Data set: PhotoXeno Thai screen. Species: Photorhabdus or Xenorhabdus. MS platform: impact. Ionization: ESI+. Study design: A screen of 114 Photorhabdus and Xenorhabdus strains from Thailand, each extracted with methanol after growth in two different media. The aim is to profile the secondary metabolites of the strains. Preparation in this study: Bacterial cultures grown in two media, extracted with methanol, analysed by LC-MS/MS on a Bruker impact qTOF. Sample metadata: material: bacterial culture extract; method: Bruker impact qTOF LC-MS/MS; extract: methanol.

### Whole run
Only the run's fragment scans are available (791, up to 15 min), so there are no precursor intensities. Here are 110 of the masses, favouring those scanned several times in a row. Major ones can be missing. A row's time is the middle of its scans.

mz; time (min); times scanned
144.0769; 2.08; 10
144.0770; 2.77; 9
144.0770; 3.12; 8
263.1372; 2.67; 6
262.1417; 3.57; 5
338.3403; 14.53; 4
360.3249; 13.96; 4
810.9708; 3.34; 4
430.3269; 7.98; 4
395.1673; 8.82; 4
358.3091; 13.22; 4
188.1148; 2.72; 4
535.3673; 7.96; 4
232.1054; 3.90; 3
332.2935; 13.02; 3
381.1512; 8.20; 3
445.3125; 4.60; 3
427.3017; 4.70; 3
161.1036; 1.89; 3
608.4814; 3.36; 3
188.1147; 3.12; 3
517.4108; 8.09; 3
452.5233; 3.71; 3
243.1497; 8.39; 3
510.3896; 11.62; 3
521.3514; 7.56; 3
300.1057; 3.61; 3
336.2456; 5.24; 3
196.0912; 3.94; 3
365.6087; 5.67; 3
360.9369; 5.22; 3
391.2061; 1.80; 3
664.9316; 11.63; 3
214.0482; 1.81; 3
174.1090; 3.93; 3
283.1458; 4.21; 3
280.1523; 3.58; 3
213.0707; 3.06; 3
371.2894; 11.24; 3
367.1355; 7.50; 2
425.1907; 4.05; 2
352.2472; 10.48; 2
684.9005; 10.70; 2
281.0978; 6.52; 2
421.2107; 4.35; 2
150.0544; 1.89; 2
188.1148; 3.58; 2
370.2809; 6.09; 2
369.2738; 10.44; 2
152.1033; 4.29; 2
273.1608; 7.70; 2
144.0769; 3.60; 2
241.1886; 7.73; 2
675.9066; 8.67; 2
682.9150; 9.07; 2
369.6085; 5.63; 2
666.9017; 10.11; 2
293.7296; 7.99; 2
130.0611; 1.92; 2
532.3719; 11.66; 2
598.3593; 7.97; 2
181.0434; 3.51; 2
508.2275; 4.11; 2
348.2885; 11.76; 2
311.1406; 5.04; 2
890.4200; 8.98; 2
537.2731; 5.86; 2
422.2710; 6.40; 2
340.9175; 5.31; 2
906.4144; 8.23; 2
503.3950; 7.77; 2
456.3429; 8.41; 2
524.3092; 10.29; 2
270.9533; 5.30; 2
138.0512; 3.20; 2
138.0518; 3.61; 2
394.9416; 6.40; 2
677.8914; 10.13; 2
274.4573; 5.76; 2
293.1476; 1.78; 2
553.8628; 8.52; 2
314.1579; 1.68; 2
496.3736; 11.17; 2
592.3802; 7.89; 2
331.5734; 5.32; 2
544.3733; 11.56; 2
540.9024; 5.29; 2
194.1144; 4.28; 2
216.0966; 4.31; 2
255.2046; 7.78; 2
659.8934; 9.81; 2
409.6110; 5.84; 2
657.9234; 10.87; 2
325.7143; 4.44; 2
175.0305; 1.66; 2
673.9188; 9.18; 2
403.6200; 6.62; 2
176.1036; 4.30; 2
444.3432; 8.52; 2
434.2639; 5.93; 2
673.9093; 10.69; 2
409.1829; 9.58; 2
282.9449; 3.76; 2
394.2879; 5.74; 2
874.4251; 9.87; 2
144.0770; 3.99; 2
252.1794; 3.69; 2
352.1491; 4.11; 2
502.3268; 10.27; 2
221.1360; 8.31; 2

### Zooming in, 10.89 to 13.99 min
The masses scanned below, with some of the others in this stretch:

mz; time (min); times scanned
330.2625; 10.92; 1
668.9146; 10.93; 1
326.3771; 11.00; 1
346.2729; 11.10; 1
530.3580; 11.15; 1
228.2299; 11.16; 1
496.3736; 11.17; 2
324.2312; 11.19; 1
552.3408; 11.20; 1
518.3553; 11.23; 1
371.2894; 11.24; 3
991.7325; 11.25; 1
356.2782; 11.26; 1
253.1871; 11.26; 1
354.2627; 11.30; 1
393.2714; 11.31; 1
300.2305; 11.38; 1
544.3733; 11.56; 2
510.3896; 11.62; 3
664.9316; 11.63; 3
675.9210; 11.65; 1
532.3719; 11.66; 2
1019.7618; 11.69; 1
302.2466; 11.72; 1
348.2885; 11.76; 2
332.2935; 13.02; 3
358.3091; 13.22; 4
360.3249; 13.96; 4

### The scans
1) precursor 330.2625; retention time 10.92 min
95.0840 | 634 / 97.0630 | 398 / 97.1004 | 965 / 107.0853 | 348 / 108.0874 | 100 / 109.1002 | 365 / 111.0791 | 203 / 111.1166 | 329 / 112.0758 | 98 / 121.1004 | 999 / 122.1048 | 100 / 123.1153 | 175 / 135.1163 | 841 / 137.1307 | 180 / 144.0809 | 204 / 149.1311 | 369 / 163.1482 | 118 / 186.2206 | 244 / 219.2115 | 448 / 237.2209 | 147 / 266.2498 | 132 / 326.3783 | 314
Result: Likely formula C18H35NO4 ([M+H]+, ion C18H36NO4+). (p = 0.94) Likely class: Carboxylic acids and derivatives.

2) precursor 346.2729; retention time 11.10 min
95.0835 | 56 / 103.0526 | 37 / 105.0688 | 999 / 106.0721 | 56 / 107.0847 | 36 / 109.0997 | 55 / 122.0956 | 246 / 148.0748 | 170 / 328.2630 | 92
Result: Likely formula C22H35NO2 ([M+H]+, ion C22H36NO2+). (p = 0.90) Likely class: Fatty Acyls.

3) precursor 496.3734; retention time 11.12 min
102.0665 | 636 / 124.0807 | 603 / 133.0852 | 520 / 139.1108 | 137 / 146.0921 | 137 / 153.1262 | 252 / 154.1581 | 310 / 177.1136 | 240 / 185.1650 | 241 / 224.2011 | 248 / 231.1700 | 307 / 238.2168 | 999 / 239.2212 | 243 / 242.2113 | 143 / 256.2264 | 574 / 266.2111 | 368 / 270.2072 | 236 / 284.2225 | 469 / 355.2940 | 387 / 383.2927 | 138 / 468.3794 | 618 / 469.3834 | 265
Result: Fragments: 468.3794 C26H50N3O4+, 284.2225 C16H30NO3+, 256.2264 C15H30NO2+, 238.2168 C15H28NO+. Tentative: Xefoampeptide B (C27H49N3O5, [M+H]+), CCCCCCCC1CC(=O)NC(CC(C)C)C(=O)NC(CC(C)C)C(=O)NC(C(C)C)C(=O)O1, or a close isomer. Belongs to Organic acids and derivatives > Peptidomimetics.

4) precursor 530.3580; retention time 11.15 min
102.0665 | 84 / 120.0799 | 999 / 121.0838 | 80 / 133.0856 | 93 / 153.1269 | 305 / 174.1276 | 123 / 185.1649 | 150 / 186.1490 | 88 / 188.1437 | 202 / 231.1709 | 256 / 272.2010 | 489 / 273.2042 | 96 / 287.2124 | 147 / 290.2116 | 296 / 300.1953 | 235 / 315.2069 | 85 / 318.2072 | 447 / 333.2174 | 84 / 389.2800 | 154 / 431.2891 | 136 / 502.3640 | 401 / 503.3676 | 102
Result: Assigned ions: 318.2072 C19H28NO3+, 272.2010 C18H26NO+, 120.0799 C8H10N+. Likely formula C30H47N3O5 ([M+H]+, ion C30H48N3O5+). (p = 0.99) Likely class: Peptidomimetics.

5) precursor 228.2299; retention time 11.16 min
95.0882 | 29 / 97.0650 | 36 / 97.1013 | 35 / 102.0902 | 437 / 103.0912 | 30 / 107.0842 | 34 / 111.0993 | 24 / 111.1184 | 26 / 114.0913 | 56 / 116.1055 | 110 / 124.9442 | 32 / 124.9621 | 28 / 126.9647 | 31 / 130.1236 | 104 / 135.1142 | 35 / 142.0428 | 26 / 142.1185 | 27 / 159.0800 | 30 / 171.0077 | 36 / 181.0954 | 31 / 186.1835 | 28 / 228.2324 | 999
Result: Best ion formula, uncertain: C14H30NO+. (p = 0.52).
Ranked candidates for C14H29NO [M+H]+: NN-Dimethyllauramide, CCCCCCCCCCCC(=O)N(C)C: 23%; Tetradecanamide, CCCCCCCCCCCCCC(N)=O: 4%; none of these: 73%

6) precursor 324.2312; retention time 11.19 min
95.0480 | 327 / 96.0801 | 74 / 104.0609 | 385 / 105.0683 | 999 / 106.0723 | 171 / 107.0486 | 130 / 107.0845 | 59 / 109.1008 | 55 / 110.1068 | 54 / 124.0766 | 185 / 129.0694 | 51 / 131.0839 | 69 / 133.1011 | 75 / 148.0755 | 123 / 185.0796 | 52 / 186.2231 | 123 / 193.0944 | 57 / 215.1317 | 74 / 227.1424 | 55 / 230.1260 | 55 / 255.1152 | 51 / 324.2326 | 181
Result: Candidate ion formulas, none certain: C22H30NO+, score 0.68; C19H34NOS+, score 0.13. Top candidate: [M+H]+ of C22H29NO. If C22H30NO+: peaks explained: 124.0766 C7H10NO+, 107.0486 C7H7O+, 105.0683 C8H9+, 95.0480 C6H7O+.

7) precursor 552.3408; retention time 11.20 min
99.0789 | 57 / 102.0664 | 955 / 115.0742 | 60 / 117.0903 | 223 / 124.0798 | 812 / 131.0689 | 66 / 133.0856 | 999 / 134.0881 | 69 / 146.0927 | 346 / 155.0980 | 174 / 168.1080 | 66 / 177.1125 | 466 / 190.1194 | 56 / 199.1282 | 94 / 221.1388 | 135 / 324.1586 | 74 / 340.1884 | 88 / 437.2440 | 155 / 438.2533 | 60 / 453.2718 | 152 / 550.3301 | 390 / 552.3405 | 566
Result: Comes out with scan 4, and the two masses fit one molecule, C30H47N3O5, as [M+H]+ there and [M+Na]+ here. So this ion is probably C30H47N3NaO5+.

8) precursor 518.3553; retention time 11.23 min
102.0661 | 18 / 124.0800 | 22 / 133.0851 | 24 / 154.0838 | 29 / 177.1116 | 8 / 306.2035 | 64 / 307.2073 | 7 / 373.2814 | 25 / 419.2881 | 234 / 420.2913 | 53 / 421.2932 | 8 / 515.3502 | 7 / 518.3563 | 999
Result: Elutes with scan 3, and the two masses fit one molecule, C27H49N3O5, as [M+H]+ there and [M+Na]+ here. That would make the ion C27H49N3NaO5+.

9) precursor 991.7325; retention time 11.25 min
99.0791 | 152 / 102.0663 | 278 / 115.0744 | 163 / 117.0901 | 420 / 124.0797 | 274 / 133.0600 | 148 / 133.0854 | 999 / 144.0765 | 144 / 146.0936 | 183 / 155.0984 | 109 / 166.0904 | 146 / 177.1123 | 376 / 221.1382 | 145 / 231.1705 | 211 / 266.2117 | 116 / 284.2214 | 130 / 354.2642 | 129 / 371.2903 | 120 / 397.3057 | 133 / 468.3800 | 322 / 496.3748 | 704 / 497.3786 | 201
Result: Comes out with scan 3, and together they fit one molecule, C27H49N3O5, as [M+H]+ there and [2M+H]+ here. [2M+H]+ of C27H49N3O5; a weak lead is Xefoampeptide B, CCCCCCCC1CC(=O)NC(CC(C)C)C(=O)NC(CC(C)C)C(=O)NC(C(C)C)C(=O)O1 or something close to it. Another ion of the same compound would help confirm this. (p = 0.68)

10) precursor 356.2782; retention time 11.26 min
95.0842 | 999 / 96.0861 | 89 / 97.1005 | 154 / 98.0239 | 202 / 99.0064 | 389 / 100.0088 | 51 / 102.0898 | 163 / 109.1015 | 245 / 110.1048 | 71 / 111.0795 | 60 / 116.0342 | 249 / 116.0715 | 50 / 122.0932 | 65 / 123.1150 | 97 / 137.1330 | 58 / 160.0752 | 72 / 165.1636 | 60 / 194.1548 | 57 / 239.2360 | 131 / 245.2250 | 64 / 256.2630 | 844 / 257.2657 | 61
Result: Assigned ions: 256.2630 C16H34NO+, 95.0842 C7H11+. Best ion formula, uncertain: C20H38NO4+. (p = 0.61)

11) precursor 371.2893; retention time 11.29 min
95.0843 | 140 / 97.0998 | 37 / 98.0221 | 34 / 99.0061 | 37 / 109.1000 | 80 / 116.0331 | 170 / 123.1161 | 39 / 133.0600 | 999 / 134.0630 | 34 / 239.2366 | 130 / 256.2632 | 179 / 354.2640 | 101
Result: [M+H]+ of C20H38N2O4; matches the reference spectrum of O=C(N)CC(NC(=O)CCCCCCCCCCCCCCC)C(=O)O. Branching and double-bond position are not determined by this spectrum.

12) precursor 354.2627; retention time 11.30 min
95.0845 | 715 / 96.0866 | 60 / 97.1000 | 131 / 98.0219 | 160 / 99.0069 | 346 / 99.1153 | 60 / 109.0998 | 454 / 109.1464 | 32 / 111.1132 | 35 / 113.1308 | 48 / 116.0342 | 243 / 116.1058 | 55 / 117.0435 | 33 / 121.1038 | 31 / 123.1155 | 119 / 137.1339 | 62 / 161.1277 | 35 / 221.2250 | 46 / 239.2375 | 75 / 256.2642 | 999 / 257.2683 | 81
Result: Appears at about the same time as scan 11, and the two masses fit one molecule, C20H38N2O4, as [M+H]+ there and [M+H-NH3]+ here. That would make the ion C20H36NO4+.
Ranked candidates for C20H35NO4 [M+H]+: CCCCCCCCCCCCCCCC(=O)NC(=O)C=CC(=O)O (in silico): 17%; (2,5-dihydroxy-1H-pyrrol-3-yl) hexadecanoate, CCCCCCCCCCCCCCCC(=O)Oc1cc(O)[nH]c1O: 5%; none of these: 78%

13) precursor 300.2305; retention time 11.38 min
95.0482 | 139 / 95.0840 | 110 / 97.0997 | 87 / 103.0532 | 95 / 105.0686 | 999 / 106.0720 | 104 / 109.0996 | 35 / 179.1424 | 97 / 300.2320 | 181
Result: Level 3: related to the [M+H]+ ion of N-(2-phenylethyl)deca-2,4-dienamide, CCCCCC=CC=CC(=O)NCCc1ccccc1, with +C2H4 (+28.0313 Da). That gives C20H29NO ([M+H]+). Reads as C2H4 more (chain two carbons longer, or two methyls). Treat the relationship as a lead only.

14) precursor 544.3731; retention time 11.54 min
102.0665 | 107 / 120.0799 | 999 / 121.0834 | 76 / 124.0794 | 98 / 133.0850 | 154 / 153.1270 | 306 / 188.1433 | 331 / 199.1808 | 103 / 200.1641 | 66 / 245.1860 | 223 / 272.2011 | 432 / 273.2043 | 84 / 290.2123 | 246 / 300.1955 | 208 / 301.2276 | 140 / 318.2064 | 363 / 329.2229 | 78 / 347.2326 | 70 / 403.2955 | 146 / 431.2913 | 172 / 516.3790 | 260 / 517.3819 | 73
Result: Likely formula C31H49N3O5 ([M+H]+, ion C31H50N3O5+). (p = 0.99) Likely class: Peptidomimetics.

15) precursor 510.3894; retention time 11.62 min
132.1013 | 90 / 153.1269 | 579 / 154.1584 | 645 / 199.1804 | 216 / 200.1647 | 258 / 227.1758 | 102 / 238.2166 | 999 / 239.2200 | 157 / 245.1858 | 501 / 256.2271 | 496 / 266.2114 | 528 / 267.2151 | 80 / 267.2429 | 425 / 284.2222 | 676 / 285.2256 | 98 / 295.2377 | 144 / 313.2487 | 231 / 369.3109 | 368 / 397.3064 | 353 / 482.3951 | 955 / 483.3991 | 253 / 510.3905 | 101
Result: The ion is C28H52N3O5+. (p = 1.00) Likely class: Peptidomimetics.

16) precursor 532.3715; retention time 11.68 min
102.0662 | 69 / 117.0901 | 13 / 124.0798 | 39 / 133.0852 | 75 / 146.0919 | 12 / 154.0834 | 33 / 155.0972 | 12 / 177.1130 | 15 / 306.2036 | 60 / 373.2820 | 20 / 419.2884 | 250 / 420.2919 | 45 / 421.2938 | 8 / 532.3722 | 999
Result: Likely formula C28H51N3O5 ([M+Na]+, ion C28H51N3NaO5+). A better scan would help confirm this. (p = 0.73)

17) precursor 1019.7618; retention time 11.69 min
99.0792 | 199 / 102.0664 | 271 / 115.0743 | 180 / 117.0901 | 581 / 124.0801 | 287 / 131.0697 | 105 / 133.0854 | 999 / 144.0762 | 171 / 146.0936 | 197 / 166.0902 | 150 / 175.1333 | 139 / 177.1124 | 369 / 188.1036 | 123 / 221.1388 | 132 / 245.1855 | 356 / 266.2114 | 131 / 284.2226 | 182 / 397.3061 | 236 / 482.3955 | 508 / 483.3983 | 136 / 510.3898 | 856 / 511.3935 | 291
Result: Likely formula C28H51N3O5 ([2M+H]+, ion C56H103N6O10+). Another ion of the same compound would help confirm this. (p = 0.71)

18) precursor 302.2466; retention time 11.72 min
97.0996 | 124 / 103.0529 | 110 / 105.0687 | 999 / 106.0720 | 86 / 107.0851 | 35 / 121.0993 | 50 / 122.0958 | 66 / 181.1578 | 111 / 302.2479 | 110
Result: Fragments: 181.1578 C12H21O+, 105.0687 C8H9+, 103.0529 C8H7+, 97.0996 C7H13+. The ion is C20H32NO+. (p = 1.00) Likely class: Fatty Acyls.

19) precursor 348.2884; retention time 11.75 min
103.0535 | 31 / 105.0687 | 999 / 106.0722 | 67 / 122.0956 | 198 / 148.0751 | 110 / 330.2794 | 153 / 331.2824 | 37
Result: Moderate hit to 3-hydroxytetradecanoyl phenethylamine, CCCCCCCCCCCC(O)CC(=O)NCCc1ccccc1; C22H37NO2 as [M+H]+. The formula is firmer than the structure. The spectrum does not place double bonds or branches.

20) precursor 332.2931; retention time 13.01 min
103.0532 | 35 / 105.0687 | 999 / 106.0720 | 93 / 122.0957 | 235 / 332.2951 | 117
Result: Likely formula C22H37NO ([M+H]+, ion C22H38NO+). (p = 0.98) Likely class: Fatty Acyls.

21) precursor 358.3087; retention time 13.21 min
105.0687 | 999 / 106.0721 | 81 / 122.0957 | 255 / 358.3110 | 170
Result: Fragments: 122.0957 C8H12N+, 105.0687 C8H9+. Likely formula C24H39NO ([M+H]+, ion C24H40NO+). (p = 0.96)

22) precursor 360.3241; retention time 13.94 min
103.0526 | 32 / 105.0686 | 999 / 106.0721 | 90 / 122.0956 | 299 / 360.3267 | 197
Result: Putatively C16 0 N-Acyl 2-phenylethylamine (C24H41NO, [M+H]+): C(CCCCCCCCCCCCC)CC(=O)NCCc1ccccc1 Chain isomers are possible. Compound class: Fatty Acyls.

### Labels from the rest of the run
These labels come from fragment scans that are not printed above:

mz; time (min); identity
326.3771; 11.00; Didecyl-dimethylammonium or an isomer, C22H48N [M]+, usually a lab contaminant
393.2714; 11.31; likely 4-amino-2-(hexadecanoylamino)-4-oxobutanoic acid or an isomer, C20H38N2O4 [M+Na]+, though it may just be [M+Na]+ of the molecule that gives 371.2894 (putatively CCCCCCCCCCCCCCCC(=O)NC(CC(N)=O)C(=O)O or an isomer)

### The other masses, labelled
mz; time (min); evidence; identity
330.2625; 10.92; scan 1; probably C18H35NO4 [M+H]+
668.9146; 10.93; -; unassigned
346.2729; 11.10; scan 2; probably C22H35NO2 [M+H]+
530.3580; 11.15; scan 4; probably C30H47N3O5 [M+H]+
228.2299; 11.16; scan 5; tentatively C14H30NO+
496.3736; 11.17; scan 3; tentatively Xefoampeptide B or an isomer, C27H49N3O5 [M+H]+
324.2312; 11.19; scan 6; unassigned
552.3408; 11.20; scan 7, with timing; probably [M+Na]+ of the molecule that gives 530.3580 (C30H47N3O5)
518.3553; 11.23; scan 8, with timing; probably [M+Na]+ of the molecule that gives 496.3736 (tentatively Xefoampeptide B or an isomer)
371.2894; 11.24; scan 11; putatively CCCCCCCCCCCCCCCC(=O)NC(CC(N)=O)C(=O)O or an isomer, C20H38N2O4 [M+H]+
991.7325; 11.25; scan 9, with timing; probably [2M+H]+ of the molecule that gives 496.3736 (tentatively Xefoampeptide B or an isomer)
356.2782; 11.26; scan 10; tentatively C20H38NO4+
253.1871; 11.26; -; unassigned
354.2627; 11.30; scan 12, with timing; probably [M+H-NH3]+ of the molecule that gives 371.2894 (putatively CCCCCCCCCCCCCCCC(=O)NC(CC(N)=O)C(=O)O or an isomer)
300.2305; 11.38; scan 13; probably C20H29NO [M+H]+
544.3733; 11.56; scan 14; probably C31H49N3O5 [M+H]+
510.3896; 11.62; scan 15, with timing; probably [M+H]+ of the molecule that gives 532.3719 (C28H51N3O5)
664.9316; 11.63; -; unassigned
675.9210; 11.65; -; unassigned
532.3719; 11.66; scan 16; probably C28H51N3O5 [M+Na]+
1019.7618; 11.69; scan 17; probably C28H51N3O5 [2M+H]+
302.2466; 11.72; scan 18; C20H32NO+
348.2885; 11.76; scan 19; tentatively 3-hydroxytetradecanoyl phenethylamine or an isomer, C22H37NO2 [M+H]+
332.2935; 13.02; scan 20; probably C22H37NO [M+H]+
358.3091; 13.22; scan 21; probably C24H39NO [M+H]+
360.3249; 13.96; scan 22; putatively C16 0 N-Acyl 2-phenylethylamine or an isomer, C24H41NO [M+H]+

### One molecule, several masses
- At 11.15 min, 2 masses probably come from one molecule, C30H47N3O5: 530.3580 [M+H]+ and 552.3408 [M+Na]+.
- At 11.17 min, 3 masses probably come from one molecule, tentatively Xefoampeptide B or an isomer (C27H49N3O5): 496.3736 [M+H]+, 518.3553 [M+Na]+ and 991.7325 [2M+H]+.
- At 11.24 min, 2 masses probably come from one molecule, putatively CCCCCCCCCCCCCCCC(=O)NC(CC(N)=O)C(=O)O or an isomer (C20H38N2O4): 371.2894 [M+H]+ and 354.2627 [M+H-NH3]+.
- At 11.66 min, 2 masses probably come from one molecule, C28H51N3O5: 532.3719 [M+Na]+ and 510.3896 [M+H]+.